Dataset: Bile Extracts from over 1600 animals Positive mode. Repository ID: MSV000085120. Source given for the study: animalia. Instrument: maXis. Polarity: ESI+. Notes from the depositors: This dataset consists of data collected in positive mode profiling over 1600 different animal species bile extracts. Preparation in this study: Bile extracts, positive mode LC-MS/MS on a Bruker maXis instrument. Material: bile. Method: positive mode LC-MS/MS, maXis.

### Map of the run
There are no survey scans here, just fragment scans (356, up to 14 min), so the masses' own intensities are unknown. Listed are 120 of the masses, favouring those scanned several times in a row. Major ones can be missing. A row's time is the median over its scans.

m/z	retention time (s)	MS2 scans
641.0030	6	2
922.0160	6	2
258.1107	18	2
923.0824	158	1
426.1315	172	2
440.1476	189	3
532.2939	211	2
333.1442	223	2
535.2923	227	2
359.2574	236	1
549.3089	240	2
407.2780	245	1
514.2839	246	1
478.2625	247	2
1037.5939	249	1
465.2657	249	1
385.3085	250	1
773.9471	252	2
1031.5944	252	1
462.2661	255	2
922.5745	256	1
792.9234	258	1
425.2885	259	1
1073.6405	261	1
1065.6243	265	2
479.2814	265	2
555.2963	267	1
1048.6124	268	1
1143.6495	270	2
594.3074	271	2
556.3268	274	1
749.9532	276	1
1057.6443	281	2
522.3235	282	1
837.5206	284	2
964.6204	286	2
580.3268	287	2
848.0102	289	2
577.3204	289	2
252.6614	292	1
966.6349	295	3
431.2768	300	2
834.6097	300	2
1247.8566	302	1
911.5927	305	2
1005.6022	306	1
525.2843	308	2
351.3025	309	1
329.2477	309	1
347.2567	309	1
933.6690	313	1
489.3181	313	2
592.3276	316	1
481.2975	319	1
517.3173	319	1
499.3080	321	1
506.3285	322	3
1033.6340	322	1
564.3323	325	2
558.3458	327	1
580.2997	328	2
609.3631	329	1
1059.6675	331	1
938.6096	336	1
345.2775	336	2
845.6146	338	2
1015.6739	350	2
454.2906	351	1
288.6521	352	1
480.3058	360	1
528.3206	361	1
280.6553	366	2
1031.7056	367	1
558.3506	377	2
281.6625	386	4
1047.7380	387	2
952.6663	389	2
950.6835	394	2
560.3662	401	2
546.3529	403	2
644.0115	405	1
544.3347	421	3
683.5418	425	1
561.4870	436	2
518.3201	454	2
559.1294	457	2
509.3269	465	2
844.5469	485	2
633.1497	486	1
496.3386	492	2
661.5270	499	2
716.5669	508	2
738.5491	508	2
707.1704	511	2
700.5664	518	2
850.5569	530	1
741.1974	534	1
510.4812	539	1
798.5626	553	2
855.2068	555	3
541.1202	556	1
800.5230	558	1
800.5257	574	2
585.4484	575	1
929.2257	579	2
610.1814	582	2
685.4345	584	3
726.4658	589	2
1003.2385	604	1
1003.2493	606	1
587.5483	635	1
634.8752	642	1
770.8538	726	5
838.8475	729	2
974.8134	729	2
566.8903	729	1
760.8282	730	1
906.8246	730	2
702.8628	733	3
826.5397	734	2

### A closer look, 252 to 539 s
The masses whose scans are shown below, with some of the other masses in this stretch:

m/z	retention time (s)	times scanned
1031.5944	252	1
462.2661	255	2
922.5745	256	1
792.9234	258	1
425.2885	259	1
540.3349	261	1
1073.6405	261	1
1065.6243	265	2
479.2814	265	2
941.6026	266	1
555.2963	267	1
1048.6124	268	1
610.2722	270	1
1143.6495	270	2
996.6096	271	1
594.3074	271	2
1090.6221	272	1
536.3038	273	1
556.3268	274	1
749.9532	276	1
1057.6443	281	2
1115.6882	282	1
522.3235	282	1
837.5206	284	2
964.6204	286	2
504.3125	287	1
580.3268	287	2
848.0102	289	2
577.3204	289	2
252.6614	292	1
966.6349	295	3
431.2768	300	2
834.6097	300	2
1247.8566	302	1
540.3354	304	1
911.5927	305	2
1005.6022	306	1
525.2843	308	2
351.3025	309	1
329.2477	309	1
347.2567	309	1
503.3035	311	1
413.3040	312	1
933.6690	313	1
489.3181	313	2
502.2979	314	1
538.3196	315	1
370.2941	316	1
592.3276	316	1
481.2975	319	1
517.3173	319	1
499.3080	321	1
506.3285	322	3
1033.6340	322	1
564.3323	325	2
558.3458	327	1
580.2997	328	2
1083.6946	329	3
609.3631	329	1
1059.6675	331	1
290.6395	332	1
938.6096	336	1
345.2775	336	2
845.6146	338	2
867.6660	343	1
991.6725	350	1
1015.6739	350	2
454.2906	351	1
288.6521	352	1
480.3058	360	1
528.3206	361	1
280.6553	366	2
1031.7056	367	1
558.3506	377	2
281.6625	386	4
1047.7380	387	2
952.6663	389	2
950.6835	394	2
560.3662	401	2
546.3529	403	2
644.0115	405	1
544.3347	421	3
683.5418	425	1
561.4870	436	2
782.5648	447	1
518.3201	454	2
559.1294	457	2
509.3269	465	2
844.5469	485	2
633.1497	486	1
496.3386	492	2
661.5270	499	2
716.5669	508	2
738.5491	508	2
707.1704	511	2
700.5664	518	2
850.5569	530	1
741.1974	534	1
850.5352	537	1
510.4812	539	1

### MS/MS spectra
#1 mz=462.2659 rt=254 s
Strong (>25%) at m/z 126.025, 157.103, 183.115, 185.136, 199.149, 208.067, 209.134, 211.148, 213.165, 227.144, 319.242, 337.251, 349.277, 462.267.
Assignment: Assigned ions: 337.251 C24H33O+, 211.148 C16H19+, 185.136 C11H21S+, 183.115 C14H15+. Ion formula probably C26H40NO4S+.

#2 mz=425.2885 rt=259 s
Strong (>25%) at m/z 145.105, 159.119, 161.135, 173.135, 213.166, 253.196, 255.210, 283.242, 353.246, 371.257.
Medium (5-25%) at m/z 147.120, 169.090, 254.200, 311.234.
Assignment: Composition C24H41O6+; not identified further. A better scan would help confirm this. Much of the strong signal is not assigned to this ion.

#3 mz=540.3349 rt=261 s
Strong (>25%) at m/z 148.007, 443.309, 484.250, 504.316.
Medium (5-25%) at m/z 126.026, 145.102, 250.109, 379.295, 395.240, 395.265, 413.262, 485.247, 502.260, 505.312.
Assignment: Ion formula probably C29H50NO6S+. Class: Steroids and steroid derivatives.
Candidates for C29H51NO7S [M+H-H2O]+, with the chance of each: 0.10 CC(CCCC(C)C1CCC2C3C(O)CC4CC(O)CCC4(C)C3CC(O)C12C)C(=O)NCCS(=O)(=O)O | 0.90 none of these

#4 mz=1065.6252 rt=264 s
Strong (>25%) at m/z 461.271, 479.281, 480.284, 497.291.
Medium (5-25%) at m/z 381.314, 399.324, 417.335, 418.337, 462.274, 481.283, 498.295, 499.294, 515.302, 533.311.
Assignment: Composition C54H97O16S2+; not identified further. Class: Steroids and steroid derivatives.
Candidates for C27H48O8S [2M+H]+, with the chance of each: 0.07 CC(CCCC(C)C1CCC2C3C(O)CC4CC(O)C(O)CC4(C)C3CC(O)C12C)COS(=O)(=O)O (in silico) | 0.04 CC(CCCC(C)C1CC(O)C2C3CC(O)C4(O)CC(O)CCC4(C)C3CCC12C)COS(=O)(=O)O | 0.89 none of these

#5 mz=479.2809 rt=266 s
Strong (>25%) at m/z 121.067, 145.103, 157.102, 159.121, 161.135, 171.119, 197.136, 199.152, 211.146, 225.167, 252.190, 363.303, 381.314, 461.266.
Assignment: C27H43O5S+; most likely C27H46O7S as [M+H-2H2O]+. No structure assigned. Class: Steroids and steroid derivatives.

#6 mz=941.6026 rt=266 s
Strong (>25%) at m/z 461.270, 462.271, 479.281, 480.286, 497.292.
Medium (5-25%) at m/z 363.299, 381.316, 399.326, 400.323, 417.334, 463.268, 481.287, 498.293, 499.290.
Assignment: Ion formula probably C51H86N2NaO12+. Another ion of the same compound would help confirm this.

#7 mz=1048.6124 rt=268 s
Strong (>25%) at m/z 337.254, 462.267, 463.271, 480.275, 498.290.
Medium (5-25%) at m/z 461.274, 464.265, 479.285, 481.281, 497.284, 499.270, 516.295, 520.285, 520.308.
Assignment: Ion formula probably C52H94N3O14S2+. Another ion of the same compound would help confirm this.

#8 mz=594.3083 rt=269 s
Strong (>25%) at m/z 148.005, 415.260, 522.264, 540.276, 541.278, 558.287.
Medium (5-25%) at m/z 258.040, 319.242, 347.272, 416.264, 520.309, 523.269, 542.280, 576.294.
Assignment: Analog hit: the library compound | CC(CCC(O)C(C)C(=O)NCCS(=O)(=O)O)C1CCC2C3C(O)CC4CC(O)CCC4(C)C3CC(O)C12C | [M+Na]+ | delta -2.0157 | -H2. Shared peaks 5, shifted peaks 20. Formula C29H49NO8S, [M+Na]+. The formula is firmer than the structure.

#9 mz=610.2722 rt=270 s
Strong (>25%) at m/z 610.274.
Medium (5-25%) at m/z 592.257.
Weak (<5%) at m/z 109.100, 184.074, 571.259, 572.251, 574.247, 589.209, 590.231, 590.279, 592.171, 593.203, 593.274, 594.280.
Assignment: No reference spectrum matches. No formula scored well. Losses from the precursor: H2O to 592.257, 2 H2O to 574.247.

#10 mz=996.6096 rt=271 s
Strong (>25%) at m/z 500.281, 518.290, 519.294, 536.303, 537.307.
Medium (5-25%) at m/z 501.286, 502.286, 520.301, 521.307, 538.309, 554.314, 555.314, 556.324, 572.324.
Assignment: Ion formula probably C54H87NNaO14+. Another ion of the same compound would help confirm this.

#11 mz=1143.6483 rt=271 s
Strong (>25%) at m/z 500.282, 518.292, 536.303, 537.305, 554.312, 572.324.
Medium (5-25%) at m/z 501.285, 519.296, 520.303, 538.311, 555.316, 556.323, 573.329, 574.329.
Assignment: Comes out with scan 8, and together they fit one molecule, C29H49NO8S, as [M+Na]+ there and [2M+H]+ here. The ion is then C58H99N2O16S2+.

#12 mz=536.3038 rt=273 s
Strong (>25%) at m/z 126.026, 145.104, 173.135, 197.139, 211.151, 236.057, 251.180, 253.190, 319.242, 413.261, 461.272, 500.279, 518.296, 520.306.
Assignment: Ion formula probably C29H46NO6S+.

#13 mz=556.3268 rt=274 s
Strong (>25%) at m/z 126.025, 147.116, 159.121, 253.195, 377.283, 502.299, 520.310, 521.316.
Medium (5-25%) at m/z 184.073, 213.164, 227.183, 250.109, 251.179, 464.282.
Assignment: Fragment formulas: 520.310 C29H46NO5S+, 253.195 C19H25+. Ion formula probably C29H50NO7S+. Class: Steroids and steroid derivatives.
Candidates for C29H51NO8S [M+H-H2O]+, with the chance of each: 0.10 CC(CCC(O)C(C)C(=O)NCCS(=O)(=O)O)C1CCC2C3C(O)CC4CC(O)CCC4(C)C3CC(O)C12C | 0.90 none of these

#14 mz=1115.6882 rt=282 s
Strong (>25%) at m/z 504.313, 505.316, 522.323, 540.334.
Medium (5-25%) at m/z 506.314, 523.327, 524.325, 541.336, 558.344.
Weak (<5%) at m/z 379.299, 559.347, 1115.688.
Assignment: Composition C58H103N2O14S2+; not identified further.

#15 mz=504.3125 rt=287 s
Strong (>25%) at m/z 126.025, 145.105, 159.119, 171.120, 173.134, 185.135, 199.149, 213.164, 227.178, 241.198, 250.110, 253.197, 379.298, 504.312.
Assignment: Ion formula probably C29H46NO4S+.

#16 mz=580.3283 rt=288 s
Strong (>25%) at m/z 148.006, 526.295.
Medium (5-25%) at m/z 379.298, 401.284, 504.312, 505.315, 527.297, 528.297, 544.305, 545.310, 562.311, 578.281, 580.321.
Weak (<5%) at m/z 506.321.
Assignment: Peaks explained: 562.311 C29H49NNaO6S+, 148.006 C4H6NO3S+. Level 3: related to the [M+Na]+ ion of (((3a,7a,14a)-3,7,14-trihydroxy-24-oxocholan-24-yl)amino)ethanesulfonic acid, CC(CCC(=O)NCCS(=O)(=O)O)C1CCC2(O)C3C(O)CC4CC(O)CCC4(C)C3CCC12C, with +C3H6 (+42.0470 Da). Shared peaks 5, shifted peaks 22. That gives C29H51NO7S ([M+Na]+). Treat the relationship as a lead only.

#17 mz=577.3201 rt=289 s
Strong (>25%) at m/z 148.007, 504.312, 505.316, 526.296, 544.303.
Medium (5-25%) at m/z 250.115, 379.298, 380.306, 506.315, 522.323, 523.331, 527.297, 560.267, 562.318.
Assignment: Ion formula probably C30H50NaO7S+. Another ion of the same compound would help confirm this.

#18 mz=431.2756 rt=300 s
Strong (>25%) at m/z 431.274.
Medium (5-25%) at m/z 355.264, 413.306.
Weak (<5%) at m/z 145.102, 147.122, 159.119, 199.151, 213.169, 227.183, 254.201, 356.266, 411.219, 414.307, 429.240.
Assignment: Composition C24H40NaO5+; not identified further.

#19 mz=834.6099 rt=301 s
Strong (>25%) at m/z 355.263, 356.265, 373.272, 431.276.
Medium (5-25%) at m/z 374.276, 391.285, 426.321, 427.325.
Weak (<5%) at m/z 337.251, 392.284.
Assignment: Composition C48H84NO10+; not identified further. Class: Steroids and steroid derivatives.

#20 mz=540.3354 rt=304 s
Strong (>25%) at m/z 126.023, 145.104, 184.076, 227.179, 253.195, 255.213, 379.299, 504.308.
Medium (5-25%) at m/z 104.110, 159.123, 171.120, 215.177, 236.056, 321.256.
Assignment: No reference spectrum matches. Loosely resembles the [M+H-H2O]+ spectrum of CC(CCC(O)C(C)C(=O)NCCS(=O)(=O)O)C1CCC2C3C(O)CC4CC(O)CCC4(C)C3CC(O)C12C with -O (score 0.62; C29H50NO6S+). No formula scored well.

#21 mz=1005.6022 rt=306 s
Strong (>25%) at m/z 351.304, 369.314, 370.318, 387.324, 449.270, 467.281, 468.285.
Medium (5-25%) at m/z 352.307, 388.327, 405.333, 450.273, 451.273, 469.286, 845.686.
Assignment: Ion formula probably C52H93O14S2+. Another ion of the same compound would help confirm this.

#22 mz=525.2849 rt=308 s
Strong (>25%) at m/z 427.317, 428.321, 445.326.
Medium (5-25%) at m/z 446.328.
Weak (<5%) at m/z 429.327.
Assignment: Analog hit: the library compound | CC(CCC(CCO)OS(=O)(=O)O)C1CCC2C3C(O)CC4CC(O)CCC4(C)C3CC(O)C12C | [M+Na]+ | delta -15.9949 | -O. 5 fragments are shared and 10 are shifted. Formula C26H46O7S, [M+Na]+. Reads as one oxygen fewer (a deoxy form). The scaffold is a hypothesis.

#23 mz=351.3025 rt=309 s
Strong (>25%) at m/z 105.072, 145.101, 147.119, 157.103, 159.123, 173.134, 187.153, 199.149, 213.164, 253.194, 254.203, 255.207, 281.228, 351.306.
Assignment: Fragments: 281.228 C21H29+, 199.149 C15H19+. Composition C26H39+; not identified further. Class: Steroids and steroid derivatives.

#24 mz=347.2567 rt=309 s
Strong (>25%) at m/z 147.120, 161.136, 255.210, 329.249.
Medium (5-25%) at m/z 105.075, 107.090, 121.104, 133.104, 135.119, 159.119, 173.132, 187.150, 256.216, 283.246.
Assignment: Ion formula probably C22H35O3+. Another ion of the same compound would help confirm this. Much of the strong signal is not assigned to this ion.

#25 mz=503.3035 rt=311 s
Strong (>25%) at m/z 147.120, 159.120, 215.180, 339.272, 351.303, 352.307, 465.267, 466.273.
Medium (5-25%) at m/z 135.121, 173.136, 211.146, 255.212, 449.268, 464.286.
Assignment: Elutes with scan 22, and together they fit one molecule, C26H46O7S, as [M+Na]+ there and [M+H]+ here. The ion is then C26H47O7S+.
Candidates for C26H46O7S [M+H]+, with the chance of each: 0.34 CCC1C(O)C2C3CCC(C(C)CCCOS(=O)(=O)O)C3(C)CC(O)C2C2(C)CCC(O)CC12 | 0.06 CC(CCCOCCS(=O)(=O)O)C1CCC2C3C(O)C(O)C4CC(O)CCC4(C)C3CCC12C | 0.05 CCC1C(O)C2C3CCC(C(C)CC(C)(O)OS(=O)(=O)O)C3(C)CCC2C2(C)CCC(O)CC12 | 0.55 none of these

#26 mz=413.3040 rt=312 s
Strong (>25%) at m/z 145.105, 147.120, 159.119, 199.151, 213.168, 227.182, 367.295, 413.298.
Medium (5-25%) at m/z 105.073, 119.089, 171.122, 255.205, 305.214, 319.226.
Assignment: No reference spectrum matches. No formula scored well. Losses from the precursor: CH2O2 to 367.295.

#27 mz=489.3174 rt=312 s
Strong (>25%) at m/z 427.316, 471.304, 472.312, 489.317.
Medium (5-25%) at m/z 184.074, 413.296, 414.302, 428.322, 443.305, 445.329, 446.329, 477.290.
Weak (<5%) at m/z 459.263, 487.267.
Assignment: Fragments: 471.304 C27H44NaO5+, 445.329 C26H46NaO4+, 427.316 C26H44NaO3+. C27H46NaO6+; most likely C27H46O6 as [M+Na]+. No structure assigned.
Candidates for C27H46O6 [M+Na]+, with the chance of each: 0.07 CC(CCC(O)C(C)C(=O)O)C1CCC2C3C(O)CC4CC(O)CCC4(C)C3CC(O)C12C | 0.05 CC(CCCC(C)(O)C(=O)O)C1CCC2C3C(O)CC4CC(O)CCC4(C)C3CC(O)C12C | 0.88 none of these

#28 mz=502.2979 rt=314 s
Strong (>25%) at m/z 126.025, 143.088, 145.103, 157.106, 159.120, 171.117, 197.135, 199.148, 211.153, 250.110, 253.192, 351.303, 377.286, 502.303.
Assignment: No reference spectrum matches. No formula scored well.

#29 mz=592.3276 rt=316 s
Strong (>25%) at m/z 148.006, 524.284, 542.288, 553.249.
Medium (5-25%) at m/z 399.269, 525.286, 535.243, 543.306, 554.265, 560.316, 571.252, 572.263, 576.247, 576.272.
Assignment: Ion formula probably C30H51NNaO7S+. A better scan would help confirm this.

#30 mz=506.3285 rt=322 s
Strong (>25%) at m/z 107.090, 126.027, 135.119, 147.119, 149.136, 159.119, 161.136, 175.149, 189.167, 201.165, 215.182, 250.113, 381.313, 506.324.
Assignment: C29H48NO4S+; most likely C29H51NO6S as [M+H-2H2O]+. No structure assigned. Class: Steroids and steroid derivatives.
Candidates for C29H51NO6S [M+H-2H2O]+, with the chance of each: 0.48 3alpha,7alpha-dihydroxy-5beta-cholestan-26-oyl taurine, CC(CCCC(C)C1CCC2C3C(O)CC4CC(O)CCC4(C)C3CCC12C)C(=O)NCCS(=O)(=O)O | 0.52 none of these

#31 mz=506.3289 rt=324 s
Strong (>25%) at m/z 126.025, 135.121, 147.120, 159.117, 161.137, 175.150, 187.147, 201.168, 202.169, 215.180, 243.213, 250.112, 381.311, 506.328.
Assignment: Fragments: 381.311 C27H41O+, 201.168 C12H25S+, 161.137 C9H21S+. Composition C29H48NO4S+; not identified further. Class: Steroids and steroid derivatives.

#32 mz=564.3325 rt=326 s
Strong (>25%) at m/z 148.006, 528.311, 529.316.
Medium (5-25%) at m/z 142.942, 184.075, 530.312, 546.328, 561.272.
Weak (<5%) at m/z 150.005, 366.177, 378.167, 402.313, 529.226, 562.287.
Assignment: Fragments: 378.167 C18H29NNaO4S+, 150.005 C3H4NO6+, 148.006 C4H6NO3S+. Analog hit: Taurodeoxycholic acid | CC(CCC(=O)NCCS(=O)(=O)O)C1CCC2C3CCC4CC(O)CCC4(C)C3CC(O)C12C | [M+Na]+ | delta +42.0470 | +C3H6. (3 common, 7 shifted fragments) So [M+Na]+ of C29H51NO6S. The link is tentative.

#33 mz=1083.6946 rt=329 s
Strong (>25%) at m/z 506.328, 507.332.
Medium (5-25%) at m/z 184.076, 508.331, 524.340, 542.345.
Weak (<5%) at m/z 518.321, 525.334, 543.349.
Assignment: Composition C58H103N2O12S2+; not identified further.

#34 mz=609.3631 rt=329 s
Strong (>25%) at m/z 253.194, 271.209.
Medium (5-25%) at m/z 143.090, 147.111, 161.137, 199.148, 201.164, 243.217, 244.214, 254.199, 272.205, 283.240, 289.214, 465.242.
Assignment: Ion formula probably C33H53O10+. A better scan would help confirm this. Much of the strong signal is not assigned to this ion.

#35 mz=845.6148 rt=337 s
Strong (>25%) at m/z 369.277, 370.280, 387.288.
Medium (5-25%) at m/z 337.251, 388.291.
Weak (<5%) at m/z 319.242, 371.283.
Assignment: Composition C50H85O10+; not identified further. Class: Steroids and steroid derivatives.

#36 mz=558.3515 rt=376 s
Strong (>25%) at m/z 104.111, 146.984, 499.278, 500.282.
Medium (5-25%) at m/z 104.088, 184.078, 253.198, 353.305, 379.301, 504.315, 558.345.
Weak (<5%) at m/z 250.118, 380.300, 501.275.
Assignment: Probably LPC 19:1, C27H54NO7P, as [M+Na]+.

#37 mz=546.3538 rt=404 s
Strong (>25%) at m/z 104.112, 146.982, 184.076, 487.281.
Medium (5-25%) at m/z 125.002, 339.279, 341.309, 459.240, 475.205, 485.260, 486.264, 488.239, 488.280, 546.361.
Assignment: Fragment formulas: 487.281 C23H45NaO7P+, 184.076 C12H10NO+. Composition C26H54NNaO7P+; not identified further. Class: Glycerophospholipids.

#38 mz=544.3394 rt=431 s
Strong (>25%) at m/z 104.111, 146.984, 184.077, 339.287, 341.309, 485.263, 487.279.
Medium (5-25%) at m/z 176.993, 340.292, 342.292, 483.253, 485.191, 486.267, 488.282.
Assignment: Assigned ions: 487.279 C23H45NaO7P+, 485.263 C23H43NaO7P+, 184.077 C12H10NO+, 146.984 C4H4O4P+. A weak lead: LPC 18:1, C26H52NO7P, [M+Na]+.

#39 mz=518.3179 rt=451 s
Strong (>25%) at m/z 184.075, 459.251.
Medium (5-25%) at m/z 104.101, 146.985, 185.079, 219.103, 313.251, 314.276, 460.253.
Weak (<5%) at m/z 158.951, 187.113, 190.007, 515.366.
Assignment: Composition C24H50NNaO7P+; not identified further. Class: Glycerophospholipids.

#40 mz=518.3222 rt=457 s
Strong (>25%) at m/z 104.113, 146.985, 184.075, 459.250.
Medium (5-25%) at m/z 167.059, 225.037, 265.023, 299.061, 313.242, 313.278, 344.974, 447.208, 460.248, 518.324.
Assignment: Composition C24H50NNaO7P+; not identified further. Class: Glycerophospholipids. A better scan would help confirm this.

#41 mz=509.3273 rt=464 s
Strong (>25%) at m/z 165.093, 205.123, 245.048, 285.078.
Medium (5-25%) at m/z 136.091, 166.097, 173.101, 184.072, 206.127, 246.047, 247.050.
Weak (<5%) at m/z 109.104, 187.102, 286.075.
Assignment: Fragments: 285.078 C13H17O5S+, 245.048 C10H13O5S+, 173.101 C9H17OS+, 165.093 C7H17O2S+. C29H49O5S+; most likely C29H48O5S as [M+H]+. No structure assigned.
Candidates for C29H48O5S [M+H]+, with the chance of each: 0.10 Cc1c(C)c2c(c(C)c1OS(=O)(=O)O)CCC(C)(C=CCC(C)CCCC(C)CCCC(C)C)O2 (in silico) | 0.90 none of these

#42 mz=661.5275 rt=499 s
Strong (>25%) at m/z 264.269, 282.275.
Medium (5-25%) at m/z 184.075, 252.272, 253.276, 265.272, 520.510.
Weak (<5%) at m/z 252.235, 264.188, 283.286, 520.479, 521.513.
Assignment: Composition C36H74N2O6P+; not identified further.

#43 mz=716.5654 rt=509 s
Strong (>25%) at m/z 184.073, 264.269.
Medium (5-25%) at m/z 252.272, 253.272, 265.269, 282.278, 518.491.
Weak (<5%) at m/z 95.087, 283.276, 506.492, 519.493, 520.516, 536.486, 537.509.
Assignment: C40H77NO9, [M+H]+: HexCer 34:1;O3 or an isomer (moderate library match).

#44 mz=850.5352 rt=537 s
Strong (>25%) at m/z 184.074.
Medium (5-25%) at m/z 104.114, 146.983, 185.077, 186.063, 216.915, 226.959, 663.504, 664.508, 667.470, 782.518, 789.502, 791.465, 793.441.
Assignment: Assigned product ions: 791.465 C47H68O8P+, 146.983 C4H4O4P+. Ion formula probably C50H77NO8P+.
Candidates for C50H76NO8P [M+H]+, with the chance of each: 0.44 CCCCCCCCCCCCCCCC(=O)OCC(COP(=O)([O-])OCC[N+](C)(C)C)OC(=O)CCCCCCCCCc1ccc2ccc3cccc4ccc1c2c34 | 0.56 none of these

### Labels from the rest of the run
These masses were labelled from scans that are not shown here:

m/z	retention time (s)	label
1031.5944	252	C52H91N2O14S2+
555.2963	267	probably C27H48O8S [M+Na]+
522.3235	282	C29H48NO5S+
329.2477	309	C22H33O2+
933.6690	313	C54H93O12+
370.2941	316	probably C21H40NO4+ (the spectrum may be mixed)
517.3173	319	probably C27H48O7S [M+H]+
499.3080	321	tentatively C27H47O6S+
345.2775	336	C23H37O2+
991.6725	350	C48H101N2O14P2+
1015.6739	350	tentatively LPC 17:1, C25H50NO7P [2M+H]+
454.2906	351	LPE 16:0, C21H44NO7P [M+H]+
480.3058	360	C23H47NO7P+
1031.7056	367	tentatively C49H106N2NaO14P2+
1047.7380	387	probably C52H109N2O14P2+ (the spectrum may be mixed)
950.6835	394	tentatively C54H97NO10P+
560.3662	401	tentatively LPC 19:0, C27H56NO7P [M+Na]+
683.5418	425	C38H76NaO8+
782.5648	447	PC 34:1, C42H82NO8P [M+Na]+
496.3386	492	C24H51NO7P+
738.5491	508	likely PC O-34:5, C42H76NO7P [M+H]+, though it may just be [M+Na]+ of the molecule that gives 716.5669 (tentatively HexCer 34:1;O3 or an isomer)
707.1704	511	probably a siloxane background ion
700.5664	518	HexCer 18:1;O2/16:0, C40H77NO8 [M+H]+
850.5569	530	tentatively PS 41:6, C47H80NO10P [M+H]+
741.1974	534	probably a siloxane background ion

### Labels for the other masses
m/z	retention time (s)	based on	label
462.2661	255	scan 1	tentatively C26H40NO4S+
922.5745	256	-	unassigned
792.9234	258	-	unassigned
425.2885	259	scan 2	probably C24H41O6+ (the spectrum may be mixed)
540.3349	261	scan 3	tentatively C29H50NO6S+
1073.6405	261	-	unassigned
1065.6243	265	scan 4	C54H97O16S2+
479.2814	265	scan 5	probably C27H46O7S [M+H-2H2O]+
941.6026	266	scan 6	tentatively C51H86N2NaO12+
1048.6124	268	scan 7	tentatively C52H94N3O14S2+
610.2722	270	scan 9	unassigned
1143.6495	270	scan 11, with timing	probably [2M+H]+ of the molecule that gives 594.3074 (C29H49NO8S)
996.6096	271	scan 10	tentatively C54H87NNaO14+
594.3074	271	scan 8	probably C29H49NO8S [M+Na]+
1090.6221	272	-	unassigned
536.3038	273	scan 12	tentatively C29H46NO6S+
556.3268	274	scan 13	tentatively C29H50NO7S+
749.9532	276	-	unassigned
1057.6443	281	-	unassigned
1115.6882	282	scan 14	probably C58H103N2O14S2+
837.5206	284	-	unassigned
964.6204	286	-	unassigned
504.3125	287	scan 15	tentatively C29H46NO4S+
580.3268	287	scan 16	probably C29H51NO7S [M+Na]+
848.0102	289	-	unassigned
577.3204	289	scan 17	tentatively C30H50NaO7S+
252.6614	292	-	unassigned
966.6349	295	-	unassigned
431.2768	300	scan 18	probably C24H40NaO5+
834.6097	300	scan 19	C48H84NO10+
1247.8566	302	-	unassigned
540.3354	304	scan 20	unassigned
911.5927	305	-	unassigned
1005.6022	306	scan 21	tentatively C52H93O14S2+
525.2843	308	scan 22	probably C26H46O7S [M+Na]+
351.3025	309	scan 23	C26H39+
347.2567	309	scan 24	tentatively C22H35O3+ (the spectrum may be mixed)
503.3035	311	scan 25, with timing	probably [M+H]+ of the molecule that gives 525.2843 (C26H46O7S)
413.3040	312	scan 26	unassigned
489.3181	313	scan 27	probably C27H46O6 [M+Na]+
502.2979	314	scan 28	unassigned
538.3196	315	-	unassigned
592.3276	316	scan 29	tentatively C30H51NNaO7S+
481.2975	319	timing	probably [M+H-2H2O]+ of the molecule that gives 517.3173 (C27H48O7S)
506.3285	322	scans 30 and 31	probably C29H51NO6S [M+H-2H2O]+
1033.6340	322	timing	probably [2M+H]+ of the molecule that gives 517.3173 (C27H48O7S)
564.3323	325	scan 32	probably C29H51NO6S [M+Na]+
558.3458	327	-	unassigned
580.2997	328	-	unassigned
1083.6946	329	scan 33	C58H103N2O12S2+
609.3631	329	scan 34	tentatively C33H53O10+ (the spectrum may be mixed)
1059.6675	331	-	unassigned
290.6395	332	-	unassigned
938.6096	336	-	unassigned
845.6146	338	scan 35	C50H85O10+
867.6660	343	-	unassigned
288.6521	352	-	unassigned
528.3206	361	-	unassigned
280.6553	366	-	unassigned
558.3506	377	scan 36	likely LPC 19:1, C27H54NO7P [M+Na]+
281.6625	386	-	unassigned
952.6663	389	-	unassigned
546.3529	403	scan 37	C26H54NNaO7P+
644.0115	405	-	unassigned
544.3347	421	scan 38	tentatively LPC 18:1, C26H52NO7P [M+Na]+
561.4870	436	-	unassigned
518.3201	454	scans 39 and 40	C24H50NNaO7P+
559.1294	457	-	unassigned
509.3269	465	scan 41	probably C29H48O5S [M+H]+
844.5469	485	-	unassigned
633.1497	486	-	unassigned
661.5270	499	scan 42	C36H74N2O6P+
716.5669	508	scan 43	tentatively HexCer 34:1;O3 or an isomer, C40H77NO9 [M+H]+
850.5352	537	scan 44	tentatively C50H77NO8P+
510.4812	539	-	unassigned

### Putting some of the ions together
- At 271 s, 2 masses probably come from one molecule, C29H49NO8S: 594.3074 [M+Na]+ and 1143.6495 [2M+H]+.
- At 308 s, 2 masses probably come from one molecule, C26H46O7S: 525.2843 [M+Na]+ and 503.3035 [M+H]+.
- At 319 s, 3 masses probably come from one molecule, C27H48O7S: 517.3173 [M+H]+, 481.2975 [M+H-2H2O]+ and 1033.6340 [2M+H]+.